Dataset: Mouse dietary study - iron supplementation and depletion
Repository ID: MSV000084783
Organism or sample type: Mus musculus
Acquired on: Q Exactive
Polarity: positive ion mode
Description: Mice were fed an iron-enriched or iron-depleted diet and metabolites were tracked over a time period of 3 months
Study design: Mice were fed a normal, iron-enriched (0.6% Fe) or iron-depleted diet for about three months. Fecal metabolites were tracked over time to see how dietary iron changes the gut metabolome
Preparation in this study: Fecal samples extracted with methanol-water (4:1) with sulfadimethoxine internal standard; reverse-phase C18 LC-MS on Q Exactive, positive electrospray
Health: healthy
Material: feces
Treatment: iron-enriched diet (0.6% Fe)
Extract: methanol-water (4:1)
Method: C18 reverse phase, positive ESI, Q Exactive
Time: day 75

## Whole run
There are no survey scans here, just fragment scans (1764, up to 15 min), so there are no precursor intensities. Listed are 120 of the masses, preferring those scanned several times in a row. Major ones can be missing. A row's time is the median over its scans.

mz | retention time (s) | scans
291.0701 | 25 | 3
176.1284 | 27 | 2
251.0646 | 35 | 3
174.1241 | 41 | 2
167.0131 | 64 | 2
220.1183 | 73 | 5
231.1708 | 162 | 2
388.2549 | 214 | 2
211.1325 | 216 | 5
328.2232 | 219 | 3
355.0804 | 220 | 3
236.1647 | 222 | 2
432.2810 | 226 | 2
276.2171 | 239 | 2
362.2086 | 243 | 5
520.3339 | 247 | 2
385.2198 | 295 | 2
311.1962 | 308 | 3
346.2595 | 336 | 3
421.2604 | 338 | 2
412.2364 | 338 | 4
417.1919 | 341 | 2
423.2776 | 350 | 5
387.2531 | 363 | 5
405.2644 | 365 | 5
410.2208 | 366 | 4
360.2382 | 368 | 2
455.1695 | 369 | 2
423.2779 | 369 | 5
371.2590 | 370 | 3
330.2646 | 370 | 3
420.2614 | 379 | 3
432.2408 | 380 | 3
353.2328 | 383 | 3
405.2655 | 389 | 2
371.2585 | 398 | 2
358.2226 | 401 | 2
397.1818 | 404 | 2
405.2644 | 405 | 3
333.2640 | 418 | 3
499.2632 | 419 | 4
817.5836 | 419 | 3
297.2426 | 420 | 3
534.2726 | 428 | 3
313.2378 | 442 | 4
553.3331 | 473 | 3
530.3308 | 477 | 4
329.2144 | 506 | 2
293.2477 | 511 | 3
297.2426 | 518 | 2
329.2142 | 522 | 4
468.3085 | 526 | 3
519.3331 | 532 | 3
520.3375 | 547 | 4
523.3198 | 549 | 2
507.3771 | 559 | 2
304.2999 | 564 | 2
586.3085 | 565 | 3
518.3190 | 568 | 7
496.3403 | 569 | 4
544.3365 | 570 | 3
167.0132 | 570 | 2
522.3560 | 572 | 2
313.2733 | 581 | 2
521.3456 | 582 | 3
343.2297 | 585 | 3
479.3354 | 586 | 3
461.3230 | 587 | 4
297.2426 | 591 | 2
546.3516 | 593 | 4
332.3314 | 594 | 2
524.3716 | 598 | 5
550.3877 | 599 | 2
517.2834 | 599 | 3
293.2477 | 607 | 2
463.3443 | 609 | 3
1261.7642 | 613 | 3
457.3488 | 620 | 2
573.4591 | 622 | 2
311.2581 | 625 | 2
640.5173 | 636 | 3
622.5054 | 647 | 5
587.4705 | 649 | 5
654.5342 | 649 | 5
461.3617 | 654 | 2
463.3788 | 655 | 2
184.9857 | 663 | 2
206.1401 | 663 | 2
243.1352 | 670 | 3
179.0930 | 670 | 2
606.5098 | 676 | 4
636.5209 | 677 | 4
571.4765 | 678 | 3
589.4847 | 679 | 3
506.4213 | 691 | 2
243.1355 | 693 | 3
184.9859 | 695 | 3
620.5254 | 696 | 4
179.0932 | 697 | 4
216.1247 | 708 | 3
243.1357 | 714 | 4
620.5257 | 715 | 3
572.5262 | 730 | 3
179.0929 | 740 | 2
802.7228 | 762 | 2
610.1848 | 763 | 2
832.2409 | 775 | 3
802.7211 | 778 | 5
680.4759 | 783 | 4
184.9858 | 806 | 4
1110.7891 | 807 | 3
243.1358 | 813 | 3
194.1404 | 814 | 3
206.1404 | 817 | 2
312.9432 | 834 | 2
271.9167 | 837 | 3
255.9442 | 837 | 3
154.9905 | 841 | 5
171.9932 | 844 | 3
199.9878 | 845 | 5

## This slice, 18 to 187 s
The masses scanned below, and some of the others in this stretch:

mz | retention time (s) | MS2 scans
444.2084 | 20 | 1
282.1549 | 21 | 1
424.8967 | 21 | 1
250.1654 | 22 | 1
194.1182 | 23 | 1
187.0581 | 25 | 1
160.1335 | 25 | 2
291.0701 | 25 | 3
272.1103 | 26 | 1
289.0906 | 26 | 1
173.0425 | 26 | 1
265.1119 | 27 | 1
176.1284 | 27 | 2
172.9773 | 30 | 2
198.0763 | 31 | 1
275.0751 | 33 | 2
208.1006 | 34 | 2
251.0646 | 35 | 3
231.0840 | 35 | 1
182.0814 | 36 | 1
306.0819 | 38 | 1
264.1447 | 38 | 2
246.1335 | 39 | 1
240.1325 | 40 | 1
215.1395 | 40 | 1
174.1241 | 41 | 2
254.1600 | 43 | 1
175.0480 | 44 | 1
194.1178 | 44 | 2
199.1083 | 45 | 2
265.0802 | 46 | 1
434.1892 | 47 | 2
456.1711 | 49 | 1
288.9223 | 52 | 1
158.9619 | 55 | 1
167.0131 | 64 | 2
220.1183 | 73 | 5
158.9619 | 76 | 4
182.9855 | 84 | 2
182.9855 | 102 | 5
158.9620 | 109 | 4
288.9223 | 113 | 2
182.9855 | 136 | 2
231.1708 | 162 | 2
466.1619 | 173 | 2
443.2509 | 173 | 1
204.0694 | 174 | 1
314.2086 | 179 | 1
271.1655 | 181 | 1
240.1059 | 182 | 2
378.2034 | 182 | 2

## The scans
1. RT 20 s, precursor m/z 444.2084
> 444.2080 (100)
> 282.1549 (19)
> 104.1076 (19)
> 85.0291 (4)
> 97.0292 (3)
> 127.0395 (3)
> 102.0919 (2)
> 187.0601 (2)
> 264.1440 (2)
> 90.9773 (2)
The ion is C17H34NO12+. Estimated probability 0.97.
Peaks: m/z 85.0291 C4H5O2+ | m/z 97.0292 C5H5O2+ | m/z 102.0919 C5H12NO+ | m/z 104.1076 C5H14NO+ | m/z 127.0395 C6H7O3+ | m/z 187.0601 C8H11O5+ | m/z 282.1549 C11H24NO7+ | m/z 444.2080 C17H34NO12+ precursor
Candidates for C17H34NO12 [M]+, with the chance of each: 11% C[N+](C)(C)CCOOCC1OC(OC2(CO)OC(CO)C(O)C2O)C(O)C(O)C1O | 89% something else

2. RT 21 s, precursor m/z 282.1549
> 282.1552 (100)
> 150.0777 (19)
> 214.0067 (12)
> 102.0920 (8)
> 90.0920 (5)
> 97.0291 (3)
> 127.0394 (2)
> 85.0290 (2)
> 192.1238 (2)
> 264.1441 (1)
Tentative composition C11H24NO7+. This ion alone may not settle the call.

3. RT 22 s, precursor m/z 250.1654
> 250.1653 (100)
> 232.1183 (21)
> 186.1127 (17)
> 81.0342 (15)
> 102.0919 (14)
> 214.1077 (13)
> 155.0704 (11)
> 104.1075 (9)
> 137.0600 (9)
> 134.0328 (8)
Precursor loses C6H10O4 to 104.1075. By mass alone: 104.1075 C5H14NO+, 102.0919 C5H12NO+.

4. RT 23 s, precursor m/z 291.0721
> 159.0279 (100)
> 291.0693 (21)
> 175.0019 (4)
[M+Na]+ of C10H12N4O5, probably Inosine, O=c1nc[nH]c2c1ncn2C1OC(CO)C(O)C1O. Estimated probability 0.78.
Peaks: m/z 159.0279 C5H4N4NaO+ | m/z 291.0693 C10H12N4NaO5+ precursor
Candidates for C10H12N4O5 [M+Na]+, with the chance of each: 78% Inosine, O=c1nc[nH]c2c1ncn2C1OC(CO)C(O)C1O | 4% O=C1N=CN=C2C1C=NN2C1OC(CO)C(O)C1O | 18% something else

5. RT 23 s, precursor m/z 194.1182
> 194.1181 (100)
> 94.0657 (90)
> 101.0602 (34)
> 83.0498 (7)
The ion is C11H16NO2+. Estimated probability 0.99.
Peaks: m/z 83.0498 C5H7O+ | m/z 94.0657 C6H8N+ | m/z 101.0602 C5H9O2+ | m/z 194.1181 C11H16NO2+ precursor

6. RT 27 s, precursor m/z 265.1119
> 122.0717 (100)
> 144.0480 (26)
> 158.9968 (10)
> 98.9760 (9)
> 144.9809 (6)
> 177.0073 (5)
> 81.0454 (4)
The ion is C12H17N4OS+. Estimated probability 1.00.
Peaks: m/z 81.0454 C4H5N2+ | m/z 122.0717 C6H8N3+ | m/z 144.0480 C6H10NOS+

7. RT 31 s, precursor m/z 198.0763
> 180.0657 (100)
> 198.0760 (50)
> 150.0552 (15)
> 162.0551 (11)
Ion C9H12NO4+, likely [M+H]+ of C9H11NO4; structure open. Estimated probability 0.87.
Peaks: m/z 150.0552 C8H8NO2+ | m/z 162.0551 C9H8NO2+ | m/z 180.0657 C9H10NO3+ | m/z 198.0760 C9H12NO4+ precursor
Candidates for C9H11NO4 [M+H]+, with the chance of each: 22% 3-hydroxy-2-(4-hydroxyanilino)propanoic acid, O=C(O)C(CO)Nc1ccc(O)cc1 | 11% O=C(O)c1ccc(O)c(NCCO)c1 (in silico) | 67% something else

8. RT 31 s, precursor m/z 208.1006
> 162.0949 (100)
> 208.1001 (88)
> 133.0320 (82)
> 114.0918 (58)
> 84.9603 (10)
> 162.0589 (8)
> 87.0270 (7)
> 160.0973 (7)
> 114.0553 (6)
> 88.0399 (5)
[M+H]+ of C8H17NO3S; best candidate, uncertain: 2-(3-hydroxypropylamino)-4-methylsulfanylbutanoic acid, CSCCC(NCCCO)C(=O)O. Estimated probability 0.61. Likely class: Carboxylic acids and derivatives.
Peaks: m/z 87.0270 C4H7S+ | m/z 88.0399 C3H6NO2+ | m/z 114.0553 C5H8NO2+ | m/z 114.0918 C6H12NO+ | m/z 133.0320 C5H9O2S+ | m/z 160.0973 C7H14NO3+ | m/z 162.0589 C6H12NO2S+ | m/z 162.0949 C7H16NOS+ | m/z 208.1001 C8H18NO3S+ precursor
Candidates for C8H17NO3S [M+H]+, with the chance of each: 61% 2-(3-hydroxypropylamino)-4-methylsulfanylbutanoic acid, CSCCC(NCCCO)C(=O)O | 20% CSCCC(NC(C)CO)C(=O)O | 19% something else

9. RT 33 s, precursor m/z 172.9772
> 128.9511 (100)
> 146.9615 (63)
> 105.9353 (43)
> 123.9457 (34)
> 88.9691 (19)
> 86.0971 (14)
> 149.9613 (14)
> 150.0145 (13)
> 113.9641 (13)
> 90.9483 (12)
Likely inorganic or metal-containing ion. Estimated probability 0.80.

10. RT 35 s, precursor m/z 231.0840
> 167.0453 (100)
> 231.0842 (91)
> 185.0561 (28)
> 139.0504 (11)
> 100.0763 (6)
By mass alone: 139.0504 C6H7N2O2+, 100.0763 C5H10NO+.

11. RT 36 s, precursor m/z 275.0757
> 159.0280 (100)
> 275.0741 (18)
[M+Na]+ of C10H12N4O4; best candidate, uncertain: Deoxyinosine, O=c1[nH]cnc2c1ncn2C1CC(O)C(CO)O1. This scan alone may not settle the call. Estimated probability 0.55.
Peaks: m/z 159.0280 C5H4N4NaO+ | m/z 275.0741 C10H12N4NaO4+ precursor
Candidates for C10H12N4O4 [M+Na]+, with the chance of each: 55% Deoxyinosine, O=c1[nH]cnc2c1ncn2C1CC(O)C(CO)O1 | 45% something else

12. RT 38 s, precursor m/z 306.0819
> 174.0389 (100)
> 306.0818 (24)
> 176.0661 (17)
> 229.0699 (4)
[M+Na]+ of C10H13N5O5; a weak lead is Guanosine, Nc1nc2c(ncn2C2OC(CO)C(O)C2O)c(=O)[nH]1 or something close to it. Estimated probability 0.52.
Peaks: m/z 174.0389 C5H5N5NaO+ | m/z 229.0699 C9H10N4NaO2+ | m/z 306.0818 C10H13N5NaO5+ precursor
Candidates for C10H13N5O5 [M+Na]+, with the chance of each: 28% Guanosine, Nc1nc2c(ncn2C2OC(CO)C(O)C2O)c(=O)[nH]1 | 72% something else

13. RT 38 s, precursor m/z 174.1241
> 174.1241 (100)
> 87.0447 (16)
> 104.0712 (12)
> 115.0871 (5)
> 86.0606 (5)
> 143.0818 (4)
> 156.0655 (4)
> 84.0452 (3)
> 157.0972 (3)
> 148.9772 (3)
Ion C7H16N3O2+, likely [M+H]+ of C7H15N3O2; structure open. Estimated probability 0.74. Likely class: Carboxylic acids and derivatives.
Peaks: m/z 84.0452 C4H6NO+ | m/z 86.0606 C4H8NO+ | m/z 87.0447 C4H7O2+ | m/z 104.0712 C4H10NO2+ | m/z 115.0871 C5H11N2O+ | m/z 143.0818 C6H11N2O2+ | m/z 157.0972 C7H13N2O2+ | m/z 174.1241 C7H16N3O2+ precursor
Candidates for C7H15N3O2 [M+H]+, with the chance of each: 20% CN=C(NC)NCCCC(=O)O (in silico) | 80% something else

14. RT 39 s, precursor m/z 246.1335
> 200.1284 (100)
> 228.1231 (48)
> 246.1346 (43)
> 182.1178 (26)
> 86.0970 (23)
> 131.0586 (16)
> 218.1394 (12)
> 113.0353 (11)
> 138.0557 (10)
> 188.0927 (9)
The ion is C11H20NO5+. Estimated probability 1.00.
Peaks: m/z 86.0970 C5H12N+ | m/z 182.1178 C10H16NO2+ | m/z 188.0927 C8H14NO4+ | m/z 200.1284 C10H18NO3+ | m/z 218.1394 C10H20NO4+ | m/z 228.1231 C11H18NO4+ | m/z 246.1346 C11H20NO5+ precursor

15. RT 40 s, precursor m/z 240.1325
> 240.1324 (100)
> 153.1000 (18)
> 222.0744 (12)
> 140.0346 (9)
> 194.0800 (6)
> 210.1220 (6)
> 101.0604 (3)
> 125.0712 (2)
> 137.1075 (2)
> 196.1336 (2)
Precursor loses CH2O to 210.1220. By mass alone: 137.1075 C8H13N2+, 101.0604 C5H9O2+.

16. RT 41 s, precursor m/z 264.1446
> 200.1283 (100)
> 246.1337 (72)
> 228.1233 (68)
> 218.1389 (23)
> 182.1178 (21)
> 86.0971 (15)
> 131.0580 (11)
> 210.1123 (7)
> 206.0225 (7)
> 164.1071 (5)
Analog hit: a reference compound | CC(C)CC(NC(C=O)C(O)C(O)C(O)CO)C(=O)O | [M+H]+ | delta -30.0106 | -CH2O. So [M+H]+ of C11H21NO6. Treat the relationship as a lead only.
Peaks: m/z 86.0971 C5H12N+ | m/z 164.1071 C10H14NO+ | m/z 182.1178 C10H16NO2+ | m/z 200.1283 C10H18NO3+ | m/z 210.1123 C11H16NO3+ | m/z 218.1389 C10H20NO4+ | m/z 228.1233 C11H18NO4+ | m/z 246.1337 C11H20NO5+

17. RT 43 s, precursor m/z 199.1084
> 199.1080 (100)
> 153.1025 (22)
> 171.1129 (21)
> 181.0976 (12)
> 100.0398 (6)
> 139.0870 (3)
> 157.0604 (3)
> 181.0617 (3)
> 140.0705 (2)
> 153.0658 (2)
The ion is C9H15N2O3+. Estimated probability 0.99.
Peaks: m/z 100.0398 C4H6NO2+ | m/z 139.0870 C7H11N2O+ | m/z 140.0705 C7H10NO2+ | m/z 153.0658 C7H9N2O2+ | m/z 153.1025 C8H13N2O+ | m/z 157.0604 C6H9N2O3+ | m/z 171.1129 C8H15N2O2+ | m/z 181.0976 C9H13N2O2+ | m/z 199.1080 C9H15N2O3+ precursor

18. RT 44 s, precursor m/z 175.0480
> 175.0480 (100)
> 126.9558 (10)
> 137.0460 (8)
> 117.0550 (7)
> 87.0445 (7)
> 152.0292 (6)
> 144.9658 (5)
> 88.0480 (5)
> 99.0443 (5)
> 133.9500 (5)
The ion is C7H8N2NaO2+. This ion alone may not settle the call.

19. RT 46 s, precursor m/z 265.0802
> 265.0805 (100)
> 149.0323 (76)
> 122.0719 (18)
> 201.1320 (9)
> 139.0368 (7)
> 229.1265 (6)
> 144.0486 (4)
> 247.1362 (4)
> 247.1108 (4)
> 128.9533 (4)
[M+Na]+ of C10H14N2O5; a weak lead is Thymidine, Cc1cn(C2CC(O)C(CO)O2)c(=O)[nH]c1=O or something close to it. Estimated probability 0.62.
Peaks: m/z 139.0368 C5H8NaO3+ | m/z 149.0323 C5H6N2NaO2+ | m/z 265.0805 C10H14N2NaO5+ precursor
Candidates for C10H14N2O5 [M+Na]+, with the chance of each: 48% Thymidine, Cc1cn(C2CC(O)C(CO)O2)c(=O)[nH]c1=O | 52% something else

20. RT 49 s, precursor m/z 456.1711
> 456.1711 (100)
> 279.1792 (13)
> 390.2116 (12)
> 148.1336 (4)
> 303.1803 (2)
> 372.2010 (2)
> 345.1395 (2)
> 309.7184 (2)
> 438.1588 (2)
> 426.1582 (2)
Ion C17H31N5NaO4S2+, likely [M+Na]+ of C17H31N5O4S2; structure open. This ion alone may not settle the call. Estimated probability 0.81.
Peaks: m/z 148.1336 C7H18NO2+ | m/z 279.1792 C12H24N4NaO2+ | m/z 303.1803 C14H24N4NaO2+ | m/z 345.1395 C12H26N4NaO2S2+ | m/z 390.2116 C17H29N5NaO4+ | m/z 456.1711 C17H31N5NaO4S2+ precursor

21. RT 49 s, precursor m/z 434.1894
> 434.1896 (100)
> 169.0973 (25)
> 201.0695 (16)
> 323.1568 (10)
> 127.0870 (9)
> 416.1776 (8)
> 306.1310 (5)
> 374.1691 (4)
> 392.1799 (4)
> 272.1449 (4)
Elutes with scan 20, and together they fit one molecule, C17H31N5O4S2, as [M+Na]+ there and [M+H]+ here. That would make the ion C17H32N5O4S2+.
Peaks: m/z 127.0870 C6H11N2O+ | m/z 169.0973 C8H13N2O2+ | m/z 201.0695 C8H13N2O2S+ | m/z 306.1310 C12H24N3O2S2+ | m/z 323.1568 C12H27N4O2S2+ | m/z 374.1691 C15H28N5O2S2+ | m/z 392.1799 C15H30N5O3S2+ | m/z 434.1896 C17H32N5O4S2+ precursor

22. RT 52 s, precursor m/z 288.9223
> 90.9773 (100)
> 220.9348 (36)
Likely inorganic or metal-containing ion. Estimated probability 0.80.

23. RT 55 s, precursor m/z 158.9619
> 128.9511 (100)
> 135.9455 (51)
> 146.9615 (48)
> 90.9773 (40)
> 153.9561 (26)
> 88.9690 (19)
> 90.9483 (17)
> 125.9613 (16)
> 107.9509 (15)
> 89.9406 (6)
Likely salt cluster ion. Estimated probability 0.80.

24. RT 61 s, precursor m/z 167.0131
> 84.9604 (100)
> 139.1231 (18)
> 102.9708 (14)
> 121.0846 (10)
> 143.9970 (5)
Likely inorganic or metal-containing ion. Estimated probability 0.80.

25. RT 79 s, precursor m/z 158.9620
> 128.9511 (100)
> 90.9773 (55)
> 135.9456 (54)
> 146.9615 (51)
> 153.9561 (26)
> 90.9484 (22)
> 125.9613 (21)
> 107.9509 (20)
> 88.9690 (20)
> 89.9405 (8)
Likely salt cluster ion. Estimated probability 0.80.

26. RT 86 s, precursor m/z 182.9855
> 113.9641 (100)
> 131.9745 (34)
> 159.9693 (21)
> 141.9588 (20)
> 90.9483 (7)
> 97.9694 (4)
Likely inorganic or metal-containing ion. Estimated probability 0.80.

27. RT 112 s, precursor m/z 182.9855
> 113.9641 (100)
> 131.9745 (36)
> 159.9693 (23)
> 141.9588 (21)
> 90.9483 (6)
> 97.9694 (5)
Likely inorganic or metal-containing ion. Estimated probability 0.80.

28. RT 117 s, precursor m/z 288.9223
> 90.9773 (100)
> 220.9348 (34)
Likely inorganic or metal-containing ion. This scan alone may not settle the call. Estimated probability 0.76.

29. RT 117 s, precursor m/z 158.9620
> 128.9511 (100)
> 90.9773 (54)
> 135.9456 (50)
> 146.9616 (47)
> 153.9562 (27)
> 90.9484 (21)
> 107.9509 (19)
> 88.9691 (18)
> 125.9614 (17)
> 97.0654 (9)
Likely salt cluster ion. Estimated probability 0.80.

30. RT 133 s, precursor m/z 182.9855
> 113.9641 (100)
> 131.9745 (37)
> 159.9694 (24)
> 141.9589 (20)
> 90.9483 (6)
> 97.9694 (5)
Likely inorganic or metal-containing ion. Estimated probability 0.80.

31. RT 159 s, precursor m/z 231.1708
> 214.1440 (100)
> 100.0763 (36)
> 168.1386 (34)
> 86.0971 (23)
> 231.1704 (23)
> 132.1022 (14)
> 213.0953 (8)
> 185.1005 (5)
[M+H]+ of C11H22N2O3; a weak lead is 2-(5-aminopentanoylamino)-4-methylpentanoic acid, CC(C)CC(NC(=O)CCCCN)C(=O)O or something close to it. Estimated probability 0.64. Likely class: Carboxylic acids and derivatives.
Peaks: m/z 86.0971 C5H12N+ | m/z 100.0763 C5H10NO+ | m/z 132.1022 C6H14NO2+ | m/z 168.1386 C10H18NO+ | m/z 214.1440 C11H20NO3+ | m/z 231.1704 C11H23N2O3+ precursor

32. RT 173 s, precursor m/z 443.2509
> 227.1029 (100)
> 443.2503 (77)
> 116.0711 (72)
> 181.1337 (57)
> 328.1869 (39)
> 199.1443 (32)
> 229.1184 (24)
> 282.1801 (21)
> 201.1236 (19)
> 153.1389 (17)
Ion C20H35N4O7+, likely [M+H]+ of C20H34N4O7; structure open. Estimated probability 0.82.
Peaks: m/z 116.0711 C5H10NO2+ | m/z 153.1389 C9H17N2+ | m/z 181.1337 C10H17N2O+ | m/z 199.1443 C10H19N2O2+ | m/z 201.1236 C9H17N2O3+ | m/z 227.1029 C10H15N2O4+ | m/z 229.1184 C10H17N2O4+ | m/z 328.1869 C15H26N3O5+ | m/z 443.2503 C20H35N4O7+ precursor

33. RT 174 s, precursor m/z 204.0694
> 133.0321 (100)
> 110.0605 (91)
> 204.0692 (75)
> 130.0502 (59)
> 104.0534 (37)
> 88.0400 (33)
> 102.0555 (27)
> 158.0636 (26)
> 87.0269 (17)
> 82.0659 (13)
Tentative composition C8H14NO3S+. Estimated probability 0.74.
Peaks: m/z 82.0659 C5H8N+ | m/z 87.0269 C4H7S+ | m/z 88.0400 C3H6NO2+ | m/z 102.0555 C4H8NO2+ | m/z 104.0534 C4H10NS+ | m/z 110.0605 C6H8NO+ | m/z 130.0502 C5H8NO3+ | m/z 133.0321 C5H9O2S+ | m/z 158.0636 C7H12NOS+ | m/z 204.0692 C8H14NO3S+ precursor

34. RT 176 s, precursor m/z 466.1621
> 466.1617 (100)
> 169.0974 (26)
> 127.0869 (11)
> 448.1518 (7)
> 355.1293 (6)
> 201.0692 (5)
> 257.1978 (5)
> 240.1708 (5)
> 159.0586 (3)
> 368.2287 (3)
Ranked ion formulas (unconfirmed): C19H29N3NaO7S+, score 0.34. Precursor loses H2O to 448.1518.

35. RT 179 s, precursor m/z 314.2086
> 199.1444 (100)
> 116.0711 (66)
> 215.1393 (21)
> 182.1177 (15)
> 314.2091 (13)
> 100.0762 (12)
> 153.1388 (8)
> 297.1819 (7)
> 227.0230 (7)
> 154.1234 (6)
Ion C15H28N3O4+, likely [M+H]+ of C15H27N3O4; structure open. Estimated probability 0.98. Likely class: Carboxylic acids and derivatives.
Peaks: m/z 100.0762 C5H10NO+ | m/z 116.0711 C5H10NO2+ | m/z 153.1388 C9H17N2+ | m/z 154.1234 C9H16NO+ | m/z 182.1177 C10H16NO2+ | m/z 199.1444 C10H19N2O2+ | m/z 215.1393 C10H19N2O3+ | m/z 297.1819 C15H25N2O4+ | m/z 314.2091 C15H28N3O4+ precursor

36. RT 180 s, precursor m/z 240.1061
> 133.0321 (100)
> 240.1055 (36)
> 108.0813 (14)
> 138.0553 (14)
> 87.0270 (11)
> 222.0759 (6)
Ion C12H18NO2S+, likely [M+H]+ of C12H17NO2S; structure open. Estimated probability 0.93.
Peaks: m/z 87.0270 C4H7S+ | m/z 108.0813 C7H10N+ | m/z 133.0321 C5H9O2S+ | m/z 138.0553 C7H8NO2+ | m/z 240.1055 C12H18NO2S+ precursor

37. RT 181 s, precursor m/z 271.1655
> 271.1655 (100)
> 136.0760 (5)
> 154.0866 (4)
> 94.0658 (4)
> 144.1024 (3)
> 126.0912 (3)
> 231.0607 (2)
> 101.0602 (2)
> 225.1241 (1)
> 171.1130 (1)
Tentative composition C13H23N2O4+. This scan alone may not settle the call. Estimated probability 0.78.
Peaks: m/z 94.0658 C6H8N+ | m/z 101.0602 C5H9O2+ | m/z 126.0912 C7H12NO+ | m/z 136.0760 C8H10NO+ | m/z 144.1024 C7H14NO2+ | m/z 154.0866 C8H12NO2+ | m/z 171.1130 C8H15N2O2+ | m/z 225.1241 C11H17N2O3+ | m/z 271.1655 C13H23N2O4+ precursor

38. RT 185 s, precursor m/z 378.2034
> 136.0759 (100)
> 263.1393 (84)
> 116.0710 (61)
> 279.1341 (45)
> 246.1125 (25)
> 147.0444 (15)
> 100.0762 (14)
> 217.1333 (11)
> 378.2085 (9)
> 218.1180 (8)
[M+H]+ of C19H27N3O5; a weak lead is Val-Tyr-Pro, CC(C)C(N)C(=O)NC(Cc1ccc(O)cc1)C(=O)N1CCCC1C(=O)O or something close to it. Estimated probability 0.52. Likely class: Carboxylic acids and derivatives.
Peaks: m/z 100.0762 C5H10NO+ | m/z 116.0710 C5H10NO2+ | m/z 136.0759 C8H10NO+ | m/z 147.0444 C9H7O2+ | m/z 218.1180 C13H16NO2+ | m/z 246.1125 C14H16NO3+ | m/z 263.1393 C14H19N2O3+ | m/z 279.1341 C14H19N2O4+
Candidates for C19H27N3O5 [M+H]+, with the chance of each: 13% Val-Tyr-Pro, CC(C)C(N)C(=O)NC(Cc1ccc(O)cc1)C(=O)N1CCCC1C(=O)O | 11% NCCCCC(=O)NC(Cc1ccc(O)cc1)C(=O)N1CCCC1C(=O)O (in silico) | 7% Tyr-Val-Pro, CC(C)C(NC(=O)C(N)Cc1ccc(O)cc1)C(=O)N1CCCC1C(=O)O | 69% something else

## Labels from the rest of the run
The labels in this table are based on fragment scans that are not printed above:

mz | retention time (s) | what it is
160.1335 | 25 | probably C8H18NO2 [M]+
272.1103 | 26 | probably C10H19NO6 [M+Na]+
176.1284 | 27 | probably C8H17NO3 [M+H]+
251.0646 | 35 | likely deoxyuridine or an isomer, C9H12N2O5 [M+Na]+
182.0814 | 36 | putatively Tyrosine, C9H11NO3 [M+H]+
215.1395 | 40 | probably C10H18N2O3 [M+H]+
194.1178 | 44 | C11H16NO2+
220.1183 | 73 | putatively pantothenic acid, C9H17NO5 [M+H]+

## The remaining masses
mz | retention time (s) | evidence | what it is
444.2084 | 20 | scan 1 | C17H34NO12+
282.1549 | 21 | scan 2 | tentatively C11H24NO7+
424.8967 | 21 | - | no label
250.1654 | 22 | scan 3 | no label
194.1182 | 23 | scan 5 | C11H16NO2+
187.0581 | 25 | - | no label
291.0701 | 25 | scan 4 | likely Inosine, C10H12N4O5 [M+Na]+
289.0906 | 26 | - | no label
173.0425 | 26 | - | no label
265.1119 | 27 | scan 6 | C12H17N4OS+
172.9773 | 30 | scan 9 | probably an inorganic or metal-containing ion
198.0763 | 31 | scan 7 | probably C9H11NO4 [M+H]+
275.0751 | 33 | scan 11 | tentatively Deoxyinosine, C10H12N4O4 [M+Na]+
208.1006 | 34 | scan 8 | tentatively 2-(3-hydroxypropylamino)-4-methylsulfanylbutanoic acid, C8H17NO3S [M+H]+
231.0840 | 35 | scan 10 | no label
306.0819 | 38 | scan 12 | tentatively Guanosine or an isomer, C10H13N5O5 [M+Na]+
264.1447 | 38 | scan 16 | probably C11H21NO6 [M+H]+
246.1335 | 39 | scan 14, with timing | probably [M+H-H2O]+ of the molecule that gives 264.1447 (C11H21NO6)
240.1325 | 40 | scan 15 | no label
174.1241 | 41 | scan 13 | probably C7H15N3O2 [M+H]+
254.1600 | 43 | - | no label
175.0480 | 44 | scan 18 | probably C7H8N2NaO2+
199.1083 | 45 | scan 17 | C9H15N2O3+
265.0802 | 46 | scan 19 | tentatively Thymidine or an isomer, C10H14N2O5 [M+Na]+
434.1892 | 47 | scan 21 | probably C17H31N5O4S2 [M+H]+
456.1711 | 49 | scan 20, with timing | probably [M+Na]+ of the molecule that gives 434.1892 (C17H31N5O4S2)
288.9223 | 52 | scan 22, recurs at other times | probably an inorganic or metal-containing ion (perhaps background, or a peak's tail)
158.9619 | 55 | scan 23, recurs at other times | probably a salt cluster ion (perhaps background, or a peak's tail)
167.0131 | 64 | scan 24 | probably an inorganic or metal-containing ion
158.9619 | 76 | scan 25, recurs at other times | probably a salt cluster ion (perhaps background, or a peak's tail)
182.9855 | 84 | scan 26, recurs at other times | probably an inorganic or metal-containing ion (perhaps background, or a peak's tail)
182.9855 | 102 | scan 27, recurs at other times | probably an inorganic or metal-containing ion (perhaps background, or a peak's tail)
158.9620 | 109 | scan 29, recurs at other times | probably a salt cluster ion (perhaps background, or a peak's tail)
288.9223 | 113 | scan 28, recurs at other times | probably an inorganic or metal-containing ion (perhaps background, or a peak's tail)
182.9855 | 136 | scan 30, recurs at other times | probably an inorganic or metal-containing ion (perhaps background, or a peak's tail)
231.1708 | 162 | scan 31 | tentatively 2-(5-aminopentanoylamino)-4-methylpentanoic acid or an isomer, C11H22N2O3 [M+H]+
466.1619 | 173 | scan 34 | no label
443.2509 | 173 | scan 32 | probably C20H34N4O7 [M+H]+
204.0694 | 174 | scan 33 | tentatively C8H14NO3S+
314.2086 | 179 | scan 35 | probably C15H27N3O4 [M+H]+
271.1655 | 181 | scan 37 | tentatively C13H23N2O4+
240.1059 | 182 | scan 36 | probably C12H17NO2S [M+H]+
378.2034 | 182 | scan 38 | tentatively Val-Tyr-Pro or an isomer, C19H27N3O5 [M+H]+

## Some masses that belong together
- At 38 s, 2 masses probably come from one molecule, C11H21NO6: 264.1447 [M+H]+ and 246.1335 [M+H-H2O]+.
- At 47 s, 2 masses probably come from one molecule, C17H31N5O4S2: 434.1892 [M+H]+ and 456.1711 [M+Na]+.